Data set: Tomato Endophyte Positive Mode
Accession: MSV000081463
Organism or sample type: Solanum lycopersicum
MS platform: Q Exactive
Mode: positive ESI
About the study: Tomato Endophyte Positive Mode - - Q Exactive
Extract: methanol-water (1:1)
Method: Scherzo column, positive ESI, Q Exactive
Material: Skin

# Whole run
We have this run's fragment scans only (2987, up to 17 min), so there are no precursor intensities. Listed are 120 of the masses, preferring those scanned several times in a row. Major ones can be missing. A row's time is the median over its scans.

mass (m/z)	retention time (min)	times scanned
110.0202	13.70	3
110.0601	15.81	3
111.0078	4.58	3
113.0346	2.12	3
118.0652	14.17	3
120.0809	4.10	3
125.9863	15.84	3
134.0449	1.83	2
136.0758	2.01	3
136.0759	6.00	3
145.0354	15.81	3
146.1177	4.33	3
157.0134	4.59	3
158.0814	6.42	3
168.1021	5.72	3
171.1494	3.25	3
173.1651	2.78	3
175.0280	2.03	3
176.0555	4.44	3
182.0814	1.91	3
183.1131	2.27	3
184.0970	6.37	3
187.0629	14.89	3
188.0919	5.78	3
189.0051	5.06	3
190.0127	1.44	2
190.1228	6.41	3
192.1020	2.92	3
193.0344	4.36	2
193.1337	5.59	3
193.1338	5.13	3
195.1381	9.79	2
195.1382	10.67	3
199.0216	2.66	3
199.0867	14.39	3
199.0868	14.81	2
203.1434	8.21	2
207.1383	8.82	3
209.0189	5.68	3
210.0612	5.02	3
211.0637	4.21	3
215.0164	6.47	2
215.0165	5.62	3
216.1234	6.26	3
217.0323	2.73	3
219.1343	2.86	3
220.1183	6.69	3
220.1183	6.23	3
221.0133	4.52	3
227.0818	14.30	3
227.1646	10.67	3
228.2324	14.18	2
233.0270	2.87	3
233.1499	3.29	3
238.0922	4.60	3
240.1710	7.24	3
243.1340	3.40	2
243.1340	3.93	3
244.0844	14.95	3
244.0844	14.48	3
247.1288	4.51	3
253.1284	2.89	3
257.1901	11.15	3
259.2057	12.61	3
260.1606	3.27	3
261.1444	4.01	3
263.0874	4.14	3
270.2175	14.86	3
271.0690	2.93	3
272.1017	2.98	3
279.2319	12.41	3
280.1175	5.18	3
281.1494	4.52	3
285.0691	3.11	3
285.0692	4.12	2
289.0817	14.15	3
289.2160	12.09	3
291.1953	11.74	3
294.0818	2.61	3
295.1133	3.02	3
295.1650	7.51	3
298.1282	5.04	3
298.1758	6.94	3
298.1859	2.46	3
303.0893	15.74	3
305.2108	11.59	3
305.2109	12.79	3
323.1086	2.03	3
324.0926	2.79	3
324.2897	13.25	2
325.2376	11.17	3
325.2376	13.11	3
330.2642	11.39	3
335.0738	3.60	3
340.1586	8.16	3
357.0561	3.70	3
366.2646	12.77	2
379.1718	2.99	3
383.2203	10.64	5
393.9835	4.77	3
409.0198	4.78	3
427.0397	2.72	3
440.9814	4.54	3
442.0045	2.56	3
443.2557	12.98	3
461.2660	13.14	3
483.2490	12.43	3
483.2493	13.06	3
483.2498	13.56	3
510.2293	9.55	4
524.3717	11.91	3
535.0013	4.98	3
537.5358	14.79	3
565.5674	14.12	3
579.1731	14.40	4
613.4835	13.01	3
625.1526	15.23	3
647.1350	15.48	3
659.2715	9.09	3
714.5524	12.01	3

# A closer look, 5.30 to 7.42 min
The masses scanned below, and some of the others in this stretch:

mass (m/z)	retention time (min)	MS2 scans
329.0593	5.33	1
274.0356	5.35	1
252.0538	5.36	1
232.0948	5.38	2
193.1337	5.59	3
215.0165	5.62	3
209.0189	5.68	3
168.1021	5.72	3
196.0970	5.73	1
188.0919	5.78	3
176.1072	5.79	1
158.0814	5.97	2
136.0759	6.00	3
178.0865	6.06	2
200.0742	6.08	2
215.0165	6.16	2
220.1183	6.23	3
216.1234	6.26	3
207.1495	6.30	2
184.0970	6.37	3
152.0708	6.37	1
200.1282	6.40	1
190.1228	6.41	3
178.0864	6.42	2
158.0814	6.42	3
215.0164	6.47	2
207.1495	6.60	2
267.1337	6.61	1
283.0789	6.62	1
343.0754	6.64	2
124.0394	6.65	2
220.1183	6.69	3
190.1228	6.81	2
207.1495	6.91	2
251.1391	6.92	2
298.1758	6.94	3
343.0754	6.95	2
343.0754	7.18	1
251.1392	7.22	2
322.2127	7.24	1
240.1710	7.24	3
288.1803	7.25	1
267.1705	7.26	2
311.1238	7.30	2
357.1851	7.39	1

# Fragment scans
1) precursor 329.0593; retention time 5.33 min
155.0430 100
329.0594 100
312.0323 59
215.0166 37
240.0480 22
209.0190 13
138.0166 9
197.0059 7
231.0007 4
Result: Likely formula C10H14N2O9 ([M+Na]+, ion C10H14N2NaO9+). (p = 0.99).
Peak assignments:
- m/z 329.0594 C10H14N2NaO9+ (precursor)
- m/z 312.0323 C10H11NNaO9+
- m/z 240.0480 C8H11NNaO6+
- m/z 215.0166 C6H8NaO7+
- m/z 209.0190 C8H5N2O5+
- m/z 197.0059 C6H6NaO6+
- m/z 155.0430 C4H8N2NaO3+
- m/z 138.0166 C4H5NNaO3+

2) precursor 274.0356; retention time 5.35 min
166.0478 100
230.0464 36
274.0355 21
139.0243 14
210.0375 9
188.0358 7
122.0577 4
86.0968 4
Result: Likely formula C8H13NO6S ([M+Na]+, ion C8H13NNaO6S+). (p = 0.95).
Peak assignments:
- m/z 274.0355 C8H13NNaO6S+ (precursor)
- m/z 230.0464 C7H13NNaO4S+
- m/z 210.0375 C7H9NNaO5+
- m/z 188.0358 C5H11NNaO3S+
- m/z 166.0478 C6H9NNaO3+
- m/z 139.0243 C3H7O6+
- m/z 122.0577 C5H9NNaO+
- m/z 86.0968 C5H12N+
Ranked candidates for C8H13NO6S [M+Na]+:
- 0.17 CS(=O)CCC(NC(=O)CC(=O)O)C(=O)O (in silico)
- 0.83 other

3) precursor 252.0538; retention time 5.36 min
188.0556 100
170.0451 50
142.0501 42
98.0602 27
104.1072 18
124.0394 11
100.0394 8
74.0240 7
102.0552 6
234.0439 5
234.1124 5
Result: Elutes with scan 2, and the two masses fit one molecule, C8H13NO6S, as [M+Na]+ there and [M+H]+ here. The ion is then C8H14NO6S+.
Peak assignments:
- m/z 234.0439 C8H12NO5S+
- m/z 188.0556 C7H10NO5+
- m/z 170.0451 C7H8NO4+
- m/z 142.0501 C6H8NO3+
- m/z 124.0394 C6H6NO2+
- m/z 104.1072 C5H14NO+
- m/z 102.0552 C4H8NO2+
- m/z 100.0394 C4H6NO2+
- m/z 98.0602 C5H8NO+
- m/z 74.0240 C2H4NO2+
Ranked candidates for C8H13NO6S [M+H]+:
- 0.22 CS(=O)CCC(NC(=O)CC(=O)O)C(=O)O (in silico)
- 0.78 other

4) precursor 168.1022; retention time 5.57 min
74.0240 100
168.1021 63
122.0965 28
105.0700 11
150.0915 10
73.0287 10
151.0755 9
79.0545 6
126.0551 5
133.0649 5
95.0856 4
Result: Likely formula C9H13NO2 ([M+H]+, ion C9H14NO2+). (p = 0.80).
Peak assignments:
- m/z 168.1021 C9H14NO2+ (precursor)
- m/z 151.0755 C9H11O2+
- m/z 150.0915 C9H12NO+
- m/z 133.0649 C9H9O+
- m/z 126.0551 C6H8NO2+
- m/z 122.0965 C8H12N+
- m/z 105.0700 C8H9+
- m/z 95.0856 C7H11+
- m/z 79.0545 C6H7+
- m/z 74.0240 C2H4NO2+
- m/z 73.0287 C3H5O2+
Ranked candidates:
- 0.47 2,5-Dihydrophenylalanine, NC(CC1=CCC=CC1)C(=O)O as [M+H]+
- 0.09 2-amino-4-ethenylhepta-4,6-dienoic acid, C=CC=C(C=C)CC(N)C(=O)O as [M+H]+
- 0.05 tetrahydrotyrosine, NC(CC1C=CC(O)CC1)C(=O)O as [M+H-H2O]+
- 0.39 other

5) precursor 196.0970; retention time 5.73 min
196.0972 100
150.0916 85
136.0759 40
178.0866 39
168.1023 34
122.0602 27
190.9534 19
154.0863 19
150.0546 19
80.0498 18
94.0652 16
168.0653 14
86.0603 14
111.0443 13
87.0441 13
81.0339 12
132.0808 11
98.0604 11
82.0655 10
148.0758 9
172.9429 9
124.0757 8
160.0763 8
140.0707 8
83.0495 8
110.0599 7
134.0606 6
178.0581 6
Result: Ion formula C10H14NO3+; adduct and structure open. (p = 1.00).
Peak assignments:
- m/z 196.0972 C10H14NO3+ (precursor)
- m/z 178.0866 C10H12NO2+
- m/z 168.1023 C9H14NO2+
- m/z 168.0653 C8H10NO3+
- m/z 160.0763 C10H10NO+
- m/z 154.0863 C8H12NO2+
- m/z 150.0916 C9H12NO+
- m/z 150.0546 C8H8NO2+
- m/z 148.0758 C9H10NO+
- m/z 140.0707 C7H10NO2+
- m/z 136.0759 C8H10NO+
- m/z 134.0606 C8H8NO+
- m/z 132.0808 C9H10N+
- m/z 124.0757 C7H10NO+
- m/z 122.0602 C7H8NO+
- m/z 111.0443 C6H7O2+
- m/z 110.0599 C6H8NO+
- m/z 98.0604 C5H8NO+
- m/z 94.0652 C6H8N+
- m/z 87.0441 C4H7O2+
- m/z 86.0603 C4H8NO+
- m/z 83.0495 C5H7O+
- m/z 82.0655 C5H8N+
- m/z 81.0339 C5H5O+
- m/z 80.0498 C5H6N+
Ranked candidates for C10H15NO4 [M+H-H2O]+:
- 0.12 4-[[5-(hydroxymethyl)furan-2-yl]methylamino]butanoic acid, O=C(O)CCCNCc1ccc(CO)o1
- 0.88 other

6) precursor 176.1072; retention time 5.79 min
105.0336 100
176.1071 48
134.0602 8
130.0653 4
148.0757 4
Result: Ion formula C11H14NO+; adduct and structure open. (p = 0.99).
Peak assignments:
- m/z 176.1071 C11H14NO+ (precursor)
- m/z 148.0757 C9H10NO+
- m/z 134.0602 C8H8NO+
- m/z 130.0653 C9H8N+
- m/z 105.0336 C7H5O+

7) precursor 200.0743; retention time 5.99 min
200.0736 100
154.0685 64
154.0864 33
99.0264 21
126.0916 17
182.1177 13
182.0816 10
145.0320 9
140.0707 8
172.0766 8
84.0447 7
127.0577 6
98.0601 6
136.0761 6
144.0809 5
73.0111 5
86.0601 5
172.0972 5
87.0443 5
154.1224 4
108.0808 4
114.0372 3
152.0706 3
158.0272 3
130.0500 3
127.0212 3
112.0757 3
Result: Ion formula C9H14NO2S+; adduct and structure open. (p = 0.99).
Peak assignments:
- m/z 200.0736 C9H14NO2S+ (precursor)
- m/z 158.0272 C6H8NO2S+
- m/z 154.0864 C8H12NO2+
- m/z 154.0685 C8H12NS+
- m/z 152.0706 C8H10NO2+
- m/z 145.0320 C6H9O2S+
- m/z 140.0707 C7H10NO2+
- m/z 136.0761 C8H10NO+
- m/z 127.0577 C7H11S+
- m/z 127.0212 C6H7OS+
- m/z 126.0916 C7H12NO+
- m/z 114.0372 C5H8NS+
- m/z 112.0757 C6H10NO+
- m/z 108.0808 C7H10N+
- m/z 99.0264 C5H7S+
- m/z 98.0601 C5H8NO+
- m/z 87.0443 C4H7O2+
- m/z 86.0601 C4H8NO+
- m/z 84.0447 C4H6NO+
- m/z 73.0111 C3H5S+

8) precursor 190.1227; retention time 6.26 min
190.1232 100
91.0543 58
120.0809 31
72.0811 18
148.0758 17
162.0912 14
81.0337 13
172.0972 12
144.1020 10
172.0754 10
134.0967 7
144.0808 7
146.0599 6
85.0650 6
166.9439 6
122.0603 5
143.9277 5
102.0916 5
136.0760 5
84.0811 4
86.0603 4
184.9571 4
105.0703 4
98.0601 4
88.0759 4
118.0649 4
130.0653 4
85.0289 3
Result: Ion formula C12H16NO+; adduct and structure open. (p = 1.00).
Peak assignments:
- m/z 190.1232 C12H16NO+ (precursor)
- m/z 162.0912 C10H12NO+
- m/z 148.0758 C9H10NO+
- m/z 146.0599 C9H8NO+
- m/z 144.0808 C10H10N+
- m/z 136.0760 C8H10NO+
- m/z 134.0967 C9H12N+
- m/z 130.0653 C9H8N+
- m/z 122.0603 C7H8NO+
- m/z 120.0809 C8H10N+
- m/z 118.0649 C8H8N+
- m/z 105.0703 C8H9+
- m/z 102.0916 C5H12NO+
- m/z 98.0601 C5H8NO+
- m/z 91.0543 C7H7+
- m/z 88.0759 C4H10NO+
- m/z 86.0603 C4H8NO+
- m/z 85.0650 C5H9O+
- m/z 84.0811 C5H10N+
- m/z 81.0337 C5H5O+
- m/z 72.0811 C4H10N+

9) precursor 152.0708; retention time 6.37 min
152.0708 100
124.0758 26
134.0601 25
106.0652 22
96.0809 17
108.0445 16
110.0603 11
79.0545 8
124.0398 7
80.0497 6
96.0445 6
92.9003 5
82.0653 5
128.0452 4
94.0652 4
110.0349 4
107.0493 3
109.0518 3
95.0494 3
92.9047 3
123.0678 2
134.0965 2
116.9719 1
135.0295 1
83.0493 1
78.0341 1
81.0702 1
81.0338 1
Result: Ion formula C8H10NO2+; adduct and structure open. (p = 1.00).
Peak assignments:
- m/z 152.0708 C8H10NO2+ (precursor)
- m/z 134.0601 C8H8NO+
- m/z 124.0758 C7H10NO+
- m/z 124.0398 C6H6NO2+
- m/z 110.0603 C6H8NO+
- m/z 109.0518 C6H7NO+•
- m/z 108.0445 C6H6NO+
- m/z 107.0493 C7H7O+
- m/z 106.0652 C7H8N+
- m/z 96.0809 C6H10N+
- m/z 96.0445 C5H6NO+
- m/z 95.0494 C6H7O+
- m/z 94.0652 C6H8N+
- m/z 83.0493 C5H7O+
- m/z 82.0653 C5H8N+
- m/z 81.0702 C6H9+
- m/z 81.0338 C5H5O+
- m/z 80.0497 C5H6N+
- m/z 79.0545 C6H7+
- m/z 78.0341 C5H4N+

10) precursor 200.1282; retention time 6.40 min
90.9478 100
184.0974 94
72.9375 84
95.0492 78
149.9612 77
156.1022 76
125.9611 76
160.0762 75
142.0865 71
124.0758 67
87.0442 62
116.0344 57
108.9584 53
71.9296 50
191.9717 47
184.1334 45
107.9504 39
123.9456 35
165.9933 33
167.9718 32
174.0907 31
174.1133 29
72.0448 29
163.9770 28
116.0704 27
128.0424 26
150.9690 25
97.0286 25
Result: Ion formula probably C10H18NO3+.

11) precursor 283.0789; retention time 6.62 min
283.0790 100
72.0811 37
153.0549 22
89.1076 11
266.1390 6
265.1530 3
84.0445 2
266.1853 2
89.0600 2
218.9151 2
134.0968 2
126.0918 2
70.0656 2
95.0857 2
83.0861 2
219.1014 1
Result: Small ions: 153.0549 C8H9O3+, 89.1076 C4H13N2+, 89.0600 C4H9O2+, 84.0445 C4H6NO+, 72.0811 C4H10N+. Formula candidates: C9H11N6O5+ 0.12. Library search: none.

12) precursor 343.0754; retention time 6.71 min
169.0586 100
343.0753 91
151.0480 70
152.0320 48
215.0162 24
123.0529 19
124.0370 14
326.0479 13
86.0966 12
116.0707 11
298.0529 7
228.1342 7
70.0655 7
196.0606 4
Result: Likely formula C11H16N2O9 ([M+Na]+, ion C11H16N2NaO9+). (p = 0.96).
Peak assignments:
- m/z 343.0753 C11H16N2NaO9+ (precursor)
- m/z 326.0479 C11H13NNaO9+
- m/z 298.0529 C10H13NNaO8+
- m/z 215.0162 C6H8NaO7+
- m/z 196.0606 C9H10NO4+
- m/z 169.0586 C5H10N2NaO3+
- m/z 152.0320 C5H7NNaO3+
- m/z 151.0480 C5H8N2NaO2+
- m/z 124.0370 C4H7NNaO2+
- m/z 123.0529 C4H8N2NaO+
- m/z 116.0707 C5H10NO2+
- m/z 86.0966 C5H12N+
- m/z 70.0655 C4H8N+

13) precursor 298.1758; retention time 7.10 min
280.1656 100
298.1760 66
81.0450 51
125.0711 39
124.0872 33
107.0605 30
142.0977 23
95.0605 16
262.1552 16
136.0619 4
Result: Likely formula C14H23N3O4 ([M+H]+, ion C14H24N3O4+). (p = 0.85).
Peak assignments:
- m/z 298.1760 C14H24N3O4+ (precursor)
- m/z 280.1656 C14H22N3O3+
- m/z 262.1552 C14H20N3O2+
- m/z 142.0977 C6H12N3O+
- m/z 125.0711 C6H9N2O+
- m/z 124.0872 C6H10N3+
- m/z 107.0605 C6H7N2+
- m/z 95.0605 C5H7N2+
- m/z 81.0450 C4H5N2+
Ranked candidates for C14H23N3O4 [M+H]+:
- 0.17 O=C(O)CCCCCCC(=O)NC(CO)Cc1cnc[nH]1 (in silico)
- 0.83 other

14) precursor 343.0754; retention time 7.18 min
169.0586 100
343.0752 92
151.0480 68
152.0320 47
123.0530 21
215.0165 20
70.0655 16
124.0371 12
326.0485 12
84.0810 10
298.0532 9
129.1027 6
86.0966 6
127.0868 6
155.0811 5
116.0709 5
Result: Likely formula C11H16N2O9 ([M+Na]+, ion C11H16N2NaO9+). (p = 0.96). Likely class: Carboxylic acids and derivatives.
Peak assignments:
- m/z 343.0752 C11H16N2NaO9+ (precursor)
- m/z 326.0485 C11H13NNaO9+
- m/z 298.0532 C10H13NNaO8+
- m/z 215.0165 C6H8NaO7+
- m/z 169.0586 C5H10N2NaO3+
- m/z 155.0811 C7H11N2O2+
- m/z 152.0320 C5H7NNaO3+
- m/z 151.0480 C5H8N2NaO2+
- m/z 129.1027 C6H13N2O+
- m/z 127.0868 C6H11N2O+
- m/z 124.0371 C4H7NNaO2+
- m/z 123.0530 C4H8N2NaO+
- m/z 116.0709 C5H10NO2+
- m/z 86.0966 C5H12N+
- m/z 84.0810 C5H10N+
- m/z 70.0655 C4H8N+

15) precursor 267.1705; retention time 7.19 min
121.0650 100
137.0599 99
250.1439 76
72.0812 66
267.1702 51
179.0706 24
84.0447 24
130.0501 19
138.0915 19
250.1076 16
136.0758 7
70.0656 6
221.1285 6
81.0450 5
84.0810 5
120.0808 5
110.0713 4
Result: Ion formula C14H23N2O3+; adduct and structure open. (p = 1.00). Likely class: Phenols.
Peak assignments:
- m/z 267.1702 C14H23N2O3+ (precursor)
- m/z 250.1439 C14H20NO3+
- m/z 221.1285 C12H17N2O2+
- m/z 179.0706 C10H11O3+
- m/z 138.0915 C8H12NO+
- m/z 137.0599 C8H9O2+
- m/z 136.0758 C8H10NO+
- m/z 130.0501 C5H8NO3+
- m/z 121.0650 C8H9O+
- m/z 120.0808 C8H10N+
- m/z 84.0810 C5H10N+
- m/z 84.0447 C4H6NO+
- m/z 81.0450 C4H5N2+
- m/z 72.0812 C4H10N+
- m/z 70.0656 C4H8N+

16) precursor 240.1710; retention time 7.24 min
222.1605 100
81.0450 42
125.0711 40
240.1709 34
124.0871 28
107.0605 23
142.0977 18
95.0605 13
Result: [M+H]+ of C12H21N3O2, probably CCCCCC(=O)NC(CO)Cc1cnc[nH]1. (p = 0.73).
Peak assignments:
- m/z 240.1709 C12H22N3O2+ (precursor)
- m/z 222.1605 C12H20N3O+
- m/z 142.0977 C6H12N3O+ (piece *NC(CO)Cc1cnc[nH]1)
- m/z 125.0711 C6H9N2O+ (piece *C(CO)Cc1cnc[nH]1)
- m/z 124.0871 C6H10N3+
- m/z 107.0605 C6H7N2+
- m/z 95.0605 C5H7N2+
- m/z 81.0450 C4H5N2+ (piece *Cc1cnc[nH]1)
Ranked candidates for C12H21N3O2 [M+H]+:
- 0.73 CCCCCC(=O)NC(CO)Cc1cnc[nH]1
- 0.27 other

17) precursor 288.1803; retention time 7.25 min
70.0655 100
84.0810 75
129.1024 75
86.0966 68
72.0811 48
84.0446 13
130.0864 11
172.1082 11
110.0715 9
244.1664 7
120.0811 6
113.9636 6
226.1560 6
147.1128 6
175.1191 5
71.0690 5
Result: Small ions: 130.0864 C6H12NO2+, 129.1024 C6H13N2O+, 120.0811 C8H10N+, 110.0715 C5H8N3+, 86.0966 C5H12N+, 84.0810 C5H10N+, 84.0446 C4H6NO+, 72.0811 C4H10N+, 70.0655 C4H8N+. No confident formula. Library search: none.

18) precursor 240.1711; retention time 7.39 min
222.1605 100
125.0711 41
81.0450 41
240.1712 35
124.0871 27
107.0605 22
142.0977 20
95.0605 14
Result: [M+H]+ of C12H21N3O2, probably CCCCCC(=O)NC(CO)Cc1cnc[nH]1. (p = 0.73).
Peak assignments:
- m/z 240.1712 C12H22N3O2+ (precursor)
- m/z 222.1605 C12H20N3O+
- m/z 142.0977 C6H12N3O+ (piece *NC(CO)Cc1cnc[nH]1)
- m/z 125.0711 C6H9N2O+ (piece *C(CO)Cc1cnc[nH]1)
- m/z 124.0871 C6H10N3+
- m/z 107.0605 C6H7N2+
- m/z 95.0605 C5H7N2+
- m/z 81.0450 C4H5N2+ (piece *Cc1cnc[nH]1)
Ranked candidates for C12H21N3O2 [M+H]+:
- 0.73 CCCCCC(=O)NC(CO)Cc1cnc[nH]1
- 0.27 other

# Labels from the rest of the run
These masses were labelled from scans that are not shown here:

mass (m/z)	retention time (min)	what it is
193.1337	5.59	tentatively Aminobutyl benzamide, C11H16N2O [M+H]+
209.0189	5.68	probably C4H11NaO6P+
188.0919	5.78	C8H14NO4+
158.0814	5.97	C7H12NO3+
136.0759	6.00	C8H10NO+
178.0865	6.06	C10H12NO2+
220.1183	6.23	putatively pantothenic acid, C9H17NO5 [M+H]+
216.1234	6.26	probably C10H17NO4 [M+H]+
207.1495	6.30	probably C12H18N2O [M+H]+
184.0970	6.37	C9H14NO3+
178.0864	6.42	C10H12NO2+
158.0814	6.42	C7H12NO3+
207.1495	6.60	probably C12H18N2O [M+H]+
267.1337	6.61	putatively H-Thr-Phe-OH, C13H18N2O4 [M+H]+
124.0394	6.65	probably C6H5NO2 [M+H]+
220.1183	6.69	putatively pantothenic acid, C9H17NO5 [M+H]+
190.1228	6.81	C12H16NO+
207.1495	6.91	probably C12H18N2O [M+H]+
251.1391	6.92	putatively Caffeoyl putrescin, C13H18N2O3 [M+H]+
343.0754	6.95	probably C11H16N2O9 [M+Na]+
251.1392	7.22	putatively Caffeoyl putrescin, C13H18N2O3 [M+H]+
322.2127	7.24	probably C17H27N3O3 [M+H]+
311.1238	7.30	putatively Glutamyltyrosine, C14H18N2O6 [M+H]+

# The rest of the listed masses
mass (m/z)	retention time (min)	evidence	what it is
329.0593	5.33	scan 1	probably C10H14N2O9 [M+Na]+
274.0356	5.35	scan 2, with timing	probably [M+Na]+ of the molecule that gives 252.0538 (C8H13NO6S)
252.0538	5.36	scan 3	probably C8H13NO6S [M+H]+
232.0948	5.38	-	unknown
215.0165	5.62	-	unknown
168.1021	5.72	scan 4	probably C9H13NO2 [M+H]+
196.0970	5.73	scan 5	C10H14NO3+
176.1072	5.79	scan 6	C11H14NO+
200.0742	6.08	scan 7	C9H14NO2S+
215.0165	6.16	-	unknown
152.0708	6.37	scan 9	C8H10NO2+
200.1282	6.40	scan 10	tentatively C10H18NO3+
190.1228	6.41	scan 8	C12H16NO+
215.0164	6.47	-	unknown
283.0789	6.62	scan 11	unknown
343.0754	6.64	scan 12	probably C11H16N2O9 [M+Na]+
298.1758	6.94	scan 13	probably C14H23N3O4 [M+H]+
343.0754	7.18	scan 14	probably C11H16N2O9 [M+Na]+
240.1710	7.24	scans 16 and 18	likely CCCCCC(=O)NC(CO)Cc1cnc[nH]1, C12H21N3O2 [M+H]+
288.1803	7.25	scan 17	unknown
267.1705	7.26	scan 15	C14H23N2O3+
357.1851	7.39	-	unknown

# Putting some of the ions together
- At 5.36 min, 2 masses probably come from one molecule, C8H13NO6S: 252.0538 [M+H]+ and 274.0356 [M+Na]+.